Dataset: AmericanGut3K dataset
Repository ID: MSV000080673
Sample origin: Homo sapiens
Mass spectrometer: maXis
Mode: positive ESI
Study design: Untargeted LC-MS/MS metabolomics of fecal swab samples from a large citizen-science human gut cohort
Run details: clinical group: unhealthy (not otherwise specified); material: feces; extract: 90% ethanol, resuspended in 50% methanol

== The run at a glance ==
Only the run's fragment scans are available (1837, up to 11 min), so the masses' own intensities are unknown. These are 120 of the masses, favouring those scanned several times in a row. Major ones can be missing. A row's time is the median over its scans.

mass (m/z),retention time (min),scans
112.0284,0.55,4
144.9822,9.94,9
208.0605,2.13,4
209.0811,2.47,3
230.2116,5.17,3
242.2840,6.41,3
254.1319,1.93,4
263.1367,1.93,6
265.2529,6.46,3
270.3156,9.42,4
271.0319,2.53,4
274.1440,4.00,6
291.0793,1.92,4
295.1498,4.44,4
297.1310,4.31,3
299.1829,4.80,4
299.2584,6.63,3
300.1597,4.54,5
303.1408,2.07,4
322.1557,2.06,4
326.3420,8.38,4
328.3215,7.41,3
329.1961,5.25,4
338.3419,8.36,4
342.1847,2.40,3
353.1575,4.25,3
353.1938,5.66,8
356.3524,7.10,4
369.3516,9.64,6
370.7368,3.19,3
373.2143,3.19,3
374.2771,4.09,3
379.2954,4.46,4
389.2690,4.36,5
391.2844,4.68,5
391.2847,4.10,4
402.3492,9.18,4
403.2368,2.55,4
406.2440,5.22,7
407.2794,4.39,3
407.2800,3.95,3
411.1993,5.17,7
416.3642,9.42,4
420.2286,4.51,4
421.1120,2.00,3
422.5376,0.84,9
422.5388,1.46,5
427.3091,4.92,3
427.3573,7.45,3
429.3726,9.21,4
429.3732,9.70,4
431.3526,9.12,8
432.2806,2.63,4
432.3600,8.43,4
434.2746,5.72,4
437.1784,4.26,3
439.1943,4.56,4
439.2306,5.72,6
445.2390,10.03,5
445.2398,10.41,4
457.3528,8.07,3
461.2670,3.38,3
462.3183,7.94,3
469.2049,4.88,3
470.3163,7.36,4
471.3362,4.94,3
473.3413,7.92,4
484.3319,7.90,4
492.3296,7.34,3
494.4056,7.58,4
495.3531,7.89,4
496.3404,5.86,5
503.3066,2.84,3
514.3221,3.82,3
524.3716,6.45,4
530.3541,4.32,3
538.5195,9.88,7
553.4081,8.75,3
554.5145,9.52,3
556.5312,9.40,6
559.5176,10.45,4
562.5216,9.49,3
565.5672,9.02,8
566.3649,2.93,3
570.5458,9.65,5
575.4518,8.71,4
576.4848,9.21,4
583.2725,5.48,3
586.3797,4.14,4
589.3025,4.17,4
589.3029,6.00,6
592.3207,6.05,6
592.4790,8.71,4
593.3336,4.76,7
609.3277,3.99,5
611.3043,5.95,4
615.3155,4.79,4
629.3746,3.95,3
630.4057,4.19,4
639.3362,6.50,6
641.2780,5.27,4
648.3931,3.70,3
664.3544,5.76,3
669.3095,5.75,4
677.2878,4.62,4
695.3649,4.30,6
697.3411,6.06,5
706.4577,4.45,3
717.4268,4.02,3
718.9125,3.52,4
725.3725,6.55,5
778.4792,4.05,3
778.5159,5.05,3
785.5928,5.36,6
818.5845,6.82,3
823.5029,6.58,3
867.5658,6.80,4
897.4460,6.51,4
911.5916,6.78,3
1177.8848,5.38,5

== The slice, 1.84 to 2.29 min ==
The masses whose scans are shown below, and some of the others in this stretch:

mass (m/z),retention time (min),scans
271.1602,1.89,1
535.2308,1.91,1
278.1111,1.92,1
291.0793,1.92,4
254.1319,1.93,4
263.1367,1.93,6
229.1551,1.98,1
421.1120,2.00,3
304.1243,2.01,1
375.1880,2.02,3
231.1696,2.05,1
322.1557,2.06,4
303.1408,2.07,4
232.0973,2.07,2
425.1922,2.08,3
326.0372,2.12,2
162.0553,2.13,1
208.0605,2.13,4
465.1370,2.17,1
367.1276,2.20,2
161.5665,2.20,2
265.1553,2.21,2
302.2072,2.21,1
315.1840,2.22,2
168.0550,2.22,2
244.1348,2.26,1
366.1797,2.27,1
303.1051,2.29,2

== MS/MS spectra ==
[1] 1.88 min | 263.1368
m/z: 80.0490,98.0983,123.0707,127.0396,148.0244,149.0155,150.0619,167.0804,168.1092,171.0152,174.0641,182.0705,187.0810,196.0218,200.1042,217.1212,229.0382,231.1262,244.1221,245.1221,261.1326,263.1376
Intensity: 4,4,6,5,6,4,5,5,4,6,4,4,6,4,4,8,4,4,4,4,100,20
Ion formula probably C12H20N2NaO3+. This ion alone may not settle the call.

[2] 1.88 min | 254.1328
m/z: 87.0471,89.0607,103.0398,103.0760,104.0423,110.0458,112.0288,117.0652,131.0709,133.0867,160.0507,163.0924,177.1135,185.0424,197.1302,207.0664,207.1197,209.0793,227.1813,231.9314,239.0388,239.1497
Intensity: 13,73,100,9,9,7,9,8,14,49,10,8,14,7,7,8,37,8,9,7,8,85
Reads as magnesium adduct ion (MgC8H21N3O3Na+). (p = 0.52)

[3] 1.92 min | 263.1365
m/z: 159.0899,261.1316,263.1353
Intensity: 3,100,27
Ion formula probably C12H20N2NaO3+. This ion alone may not settle the call.

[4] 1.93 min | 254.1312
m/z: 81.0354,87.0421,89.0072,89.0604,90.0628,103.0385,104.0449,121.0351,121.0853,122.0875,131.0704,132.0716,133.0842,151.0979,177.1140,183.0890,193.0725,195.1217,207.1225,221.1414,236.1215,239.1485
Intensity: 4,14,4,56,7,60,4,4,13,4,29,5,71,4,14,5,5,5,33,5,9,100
Unassigned.

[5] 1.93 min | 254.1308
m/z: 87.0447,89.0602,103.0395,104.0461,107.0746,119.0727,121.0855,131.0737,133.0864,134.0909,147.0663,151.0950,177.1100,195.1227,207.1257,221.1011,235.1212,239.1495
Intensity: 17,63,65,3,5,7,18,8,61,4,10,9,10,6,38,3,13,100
No confident match or formula.

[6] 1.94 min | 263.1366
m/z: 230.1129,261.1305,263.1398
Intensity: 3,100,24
Ion formula probably C12H20N2NaO3+. This ion alone may not settle the call.

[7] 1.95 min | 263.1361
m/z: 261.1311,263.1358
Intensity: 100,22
Ion formula probably C12H20N2NaO3+. This ion alone may not settle the call.

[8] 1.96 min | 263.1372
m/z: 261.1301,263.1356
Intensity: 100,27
Ion formula probably C12H20N2NaO3+. This ion alone may not settle the call.

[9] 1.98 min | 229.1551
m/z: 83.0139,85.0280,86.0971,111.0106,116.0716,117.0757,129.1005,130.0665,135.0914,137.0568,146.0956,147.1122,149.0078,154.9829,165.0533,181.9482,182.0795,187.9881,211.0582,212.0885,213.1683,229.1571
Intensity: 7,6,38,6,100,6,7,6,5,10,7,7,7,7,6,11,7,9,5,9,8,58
Small ions: 86.0971 C5H12N+, 85.0280 C4H5O2+. Commonly read as 86.0971 (leucine or isoleucine immonium), though other structures fit.

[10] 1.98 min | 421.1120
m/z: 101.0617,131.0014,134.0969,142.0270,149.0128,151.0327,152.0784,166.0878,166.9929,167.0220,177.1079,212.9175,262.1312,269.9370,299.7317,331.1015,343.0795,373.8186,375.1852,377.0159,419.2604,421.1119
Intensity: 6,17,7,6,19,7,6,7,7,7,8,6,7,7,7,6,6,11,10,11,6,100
Small ions: 134.0969 C9H12N+.

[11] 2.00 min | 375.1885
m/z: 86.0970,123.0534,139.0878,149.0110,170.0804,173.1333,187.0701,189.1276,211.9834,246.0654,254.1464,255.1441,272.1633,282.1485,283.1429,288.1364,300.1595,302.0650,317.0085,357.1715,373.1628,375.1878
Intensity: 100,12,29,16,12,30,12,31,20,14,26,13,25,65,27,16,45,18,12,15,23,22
Small ions: 86.0970 C5H12N+. Commonly read as 86.0970 (leucine or isoleucine immonium), though other structures fit.

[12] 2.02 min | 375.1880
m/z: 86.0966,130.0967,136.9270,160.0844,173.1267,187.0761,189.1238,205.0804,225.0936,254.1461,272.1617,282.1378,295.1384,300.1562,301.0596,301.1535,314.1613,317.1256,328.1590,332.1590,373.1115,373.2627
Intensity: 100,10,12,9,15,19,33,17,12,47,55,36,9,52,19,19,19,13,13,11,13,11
Ion formula probably C15H27N4O7+. This spectrum alone may not be enough to confirm it. (p = 0.61).
Assigned peaks: 86.0966 = C5H12N+; 130.0967 = C5H12N3O+; 187.0761 = C12H11O2+; 189.1238 = C8H17N2O3+; 300.1562 = C13H22N3O5+ (C2H5NO2 lost); 332.1590 = C14H24N2O7+•

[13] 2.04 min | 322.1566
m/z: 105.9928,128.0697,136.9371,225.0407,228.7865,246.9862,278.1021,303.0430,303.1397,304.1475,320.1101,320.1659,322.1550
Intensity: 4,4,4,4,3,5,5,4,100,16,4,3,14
Ion formula probably C19H20N3O2+. This scan alone may not settle the call.

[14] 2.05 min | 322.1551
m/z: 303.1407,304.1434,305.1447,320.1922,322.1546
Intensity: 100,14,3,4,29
Ion formula probably C19H20N3O2+. This scan alone may not settle the call.

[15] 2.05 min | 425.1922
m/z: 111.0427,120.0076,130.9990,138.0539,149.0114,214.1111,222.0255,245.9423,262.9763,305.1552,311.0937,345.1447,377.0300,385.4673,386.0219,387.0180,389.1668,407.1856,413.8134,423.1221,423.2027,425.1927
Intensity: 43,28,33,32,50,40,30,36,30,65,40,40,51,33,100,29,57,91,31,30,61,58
Ion formula C20H29N2O8+; adduct and structure open. This scan alone may not settle the call. Some main peaks are unassigned, so the spectrum may be mixed.

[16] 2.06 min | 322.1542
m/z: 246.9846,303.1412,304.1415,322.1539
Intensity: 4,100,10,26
Ion formula probably C19H20N3O2+. This scan alone may not settle the call.

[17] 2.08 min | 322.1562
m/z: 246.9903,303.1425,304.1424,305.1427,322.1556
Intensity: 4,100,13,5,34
Ion formula probably C19H20N3O2+. This scan alone may not settle the call.

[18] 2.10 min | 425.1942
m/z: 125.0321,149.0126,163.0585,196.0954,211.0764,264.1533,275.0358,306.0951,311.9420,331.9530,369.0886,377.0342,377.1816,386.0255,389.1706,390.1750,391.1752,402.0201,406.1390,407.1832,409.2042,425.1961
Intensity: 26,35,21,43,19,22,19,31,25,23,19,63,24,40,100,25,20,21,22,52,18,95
Ion formula probably C23H30NaO6+. Some main peaks are unassigned, so the spectrum may be mixed.

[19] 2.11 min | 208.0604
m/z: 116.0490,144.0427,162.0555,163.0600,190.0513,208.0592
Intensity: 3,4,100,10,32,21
Ion C10H10NO4+, likely [M+H]+ of C10H9NO4; structure open. This scan alone may not settle the call. (p = 0.92).
Assigned peaks: 162.0555 = C9H8NO2+ (CH2O2 lost); 208.0592 = precursor

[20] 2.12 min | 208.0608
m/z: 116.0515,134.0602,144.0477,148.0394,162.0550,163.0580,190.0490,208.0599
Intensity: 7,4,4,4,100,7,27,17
Ion C10H10NO4+, likely [M+H]+ of C10H9NO4; structure open. (p = 0.98).
Assigned peaks: 148.0394 = C8H6NO2+ (C2H4O2 lost); 162.0550 = C9H8NO2+ (CH2O2 lost); 190.0490 = C10H8NO3+ (H2O lost); 208.0599 = precursor
Possible structures for C10H9NO4 [M+H]+ (probability): 2-(6-hydroxy-2-oxo-1,3-dihydroindol-3-yl)acetic acid, O=C(O)CC1C(=O)Nc2cc(O)ccc21 (0.08); 2-(7-hydroxy-2-oxo-1,3-dihydroindol-3-yl)acetic acid, O=C(O)CC1C(=O)Nc2c(O)cccc21 (0.07); 2-(5-hydroxy-2-oxo-1,3-dihydroindol-3-yl)acetic acid, O=C(O)CC1C(=O)Nc2ccc(O)cc21 (in silico) (0.05); not listed (0.80)

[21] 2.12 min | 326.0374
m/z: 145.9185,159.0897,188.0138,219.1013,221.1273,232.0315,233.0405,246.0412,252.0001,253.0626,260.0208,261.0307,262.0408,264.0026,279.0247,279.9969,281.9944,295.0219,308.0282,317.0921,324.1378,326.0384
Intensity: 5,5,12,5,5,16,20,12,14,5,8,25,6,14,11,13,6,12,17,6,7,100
Likely Urothion, CSc1c(C(O)CO)sc2nc3nc(N)[nH]c(=O)c3nc12 (C11H11N5O3S2, [M+H]+).

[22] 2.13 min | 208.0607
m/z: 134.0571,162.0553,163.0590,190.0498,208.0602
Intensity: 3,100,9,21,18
Ion C10H10NO4+, likely [M+H]+ of C10H9NO4; structure open. (p = 0.98).
Assigned peaks: 162.0553 = C9H8NO2+ (CH2O2 lost); 190.0498 = C10H8NO3+ (H2O lost); 208.0602 = precursor
Possible structures for C10H9NO4 [M+H]+ (probability): 2-(6-hydroxy-2-oxo-1,3-dihydroindol-3-yl)acetic acid, O=C(O)CC1C(=O)Nc2cc(O)ccc21 (0.08); 2-(7-hydroxy-2-oxo-1,3-dihydroindol-3-yl)acetic acid, O=C(O)CC1C(=O)Nc2c(O)cccc21 (0.07); 2-(5-hydroxy-2-oxo-1,3-dihydroindol-3-yl)acetic acid, O=C(O)CC1C(=O)Nc2ccc(O)cc21 (in silico) (0.05); not listed (0.80)

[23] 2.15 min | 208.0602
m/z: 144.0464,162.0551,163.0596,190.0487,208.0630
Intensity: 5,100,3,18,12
Ion C10H10NO4+, likely [M+H]+ of C10H9NO4; structure open. (p = 0.93). Likely class: Indoles and derivatives. This scan alone may not settle the call.
Assigned peaks: 162.0551 = C9H8NO2+ (CH2O2 lost); 208.0630 = precursor
Possible structures for C10H9NO4 [M+H]+ (probability): 2-(7-hydroxy-2-oxo-1,3-dihydroindol-3-yl)acetic acid, O=C(O)CC1C(=O)Nc2c(O)cccc21 (0.12); 2-(6-hydroxy-2-oxo-1,3-dihydroindol-3-yl)acetic acid, O=C(O)CC1C(=O)Nc2cc(O)ccc21 (0.04); 2-(5-hydroxy-2-oxo-1,3-dihydroindol-3-yl)acetic acid, O=C(O)CC1C(=O)Nc2ccc(O)cc21 (in silico) (0.03); not listed (0.81)

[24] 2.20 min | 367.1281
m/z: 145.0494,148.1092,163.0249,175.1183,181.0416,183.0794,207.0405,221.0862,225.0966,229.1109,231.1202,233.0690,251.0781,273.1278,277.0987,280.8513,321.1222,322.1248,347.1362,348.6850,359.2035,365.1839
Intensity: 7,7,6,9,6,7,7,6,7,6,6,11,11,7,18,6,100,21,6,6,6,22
Ion formula probably C20H19N2O5+. This scan alone may not settle the call.

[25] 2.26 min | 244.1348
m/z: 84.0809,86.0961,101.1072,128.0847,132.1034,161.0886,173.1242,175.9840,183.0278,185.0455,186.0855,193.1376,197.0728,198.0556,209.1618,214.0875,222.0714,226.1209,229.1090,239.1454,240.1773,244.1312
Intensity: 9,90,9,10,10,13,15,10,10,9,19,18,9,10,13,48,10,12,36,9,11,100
Small ions: 86.0961 C5H12N+, 84.0809 C5H10N+. Commonly read as 86.0961 (leucine or isoleucine immonium), though other structures fit.

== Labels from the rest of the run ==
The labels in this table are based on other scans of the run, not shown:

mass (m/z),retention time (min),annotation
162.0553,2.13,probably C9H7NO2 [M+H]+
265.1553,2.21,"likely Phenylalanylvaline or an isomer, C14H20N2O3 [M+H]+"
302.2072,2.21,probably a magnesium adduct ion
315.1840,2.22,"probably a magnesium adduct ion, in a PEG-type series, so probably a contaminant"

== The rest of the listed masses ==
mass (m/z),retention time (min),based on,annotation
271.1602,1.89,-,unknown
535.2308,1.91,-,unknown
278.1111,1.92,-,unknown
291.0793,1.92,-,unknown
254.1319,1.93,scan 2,probably a magnesium adduct ion
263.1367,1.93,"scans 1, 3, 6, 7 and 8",tentatively C12H20N2NaO3+
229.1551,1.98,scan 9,unknown
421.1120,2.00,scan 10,unknown
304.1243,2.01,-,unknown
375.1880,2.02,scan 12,tentatively C15H27N4O7+
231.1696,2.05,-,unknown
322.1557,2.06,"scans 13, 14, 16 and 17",tentatively C19H20N3O2+
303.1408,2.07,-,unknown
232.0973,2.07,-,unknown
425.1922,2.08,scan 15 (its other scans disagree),probably C20H29N2O8+ (the spectrum may be mixed)
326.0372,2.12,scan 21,"likely Urothion, C11H11N5O3S2 [M+H]+"
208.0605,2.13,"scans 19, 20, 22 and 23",probably C10H9NO4 [M+H]+
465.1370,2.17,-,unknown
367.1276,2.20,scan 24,tentatively C20H19N2O5+
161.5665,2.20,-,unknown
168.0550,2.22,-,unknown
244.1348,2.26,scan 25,unknown
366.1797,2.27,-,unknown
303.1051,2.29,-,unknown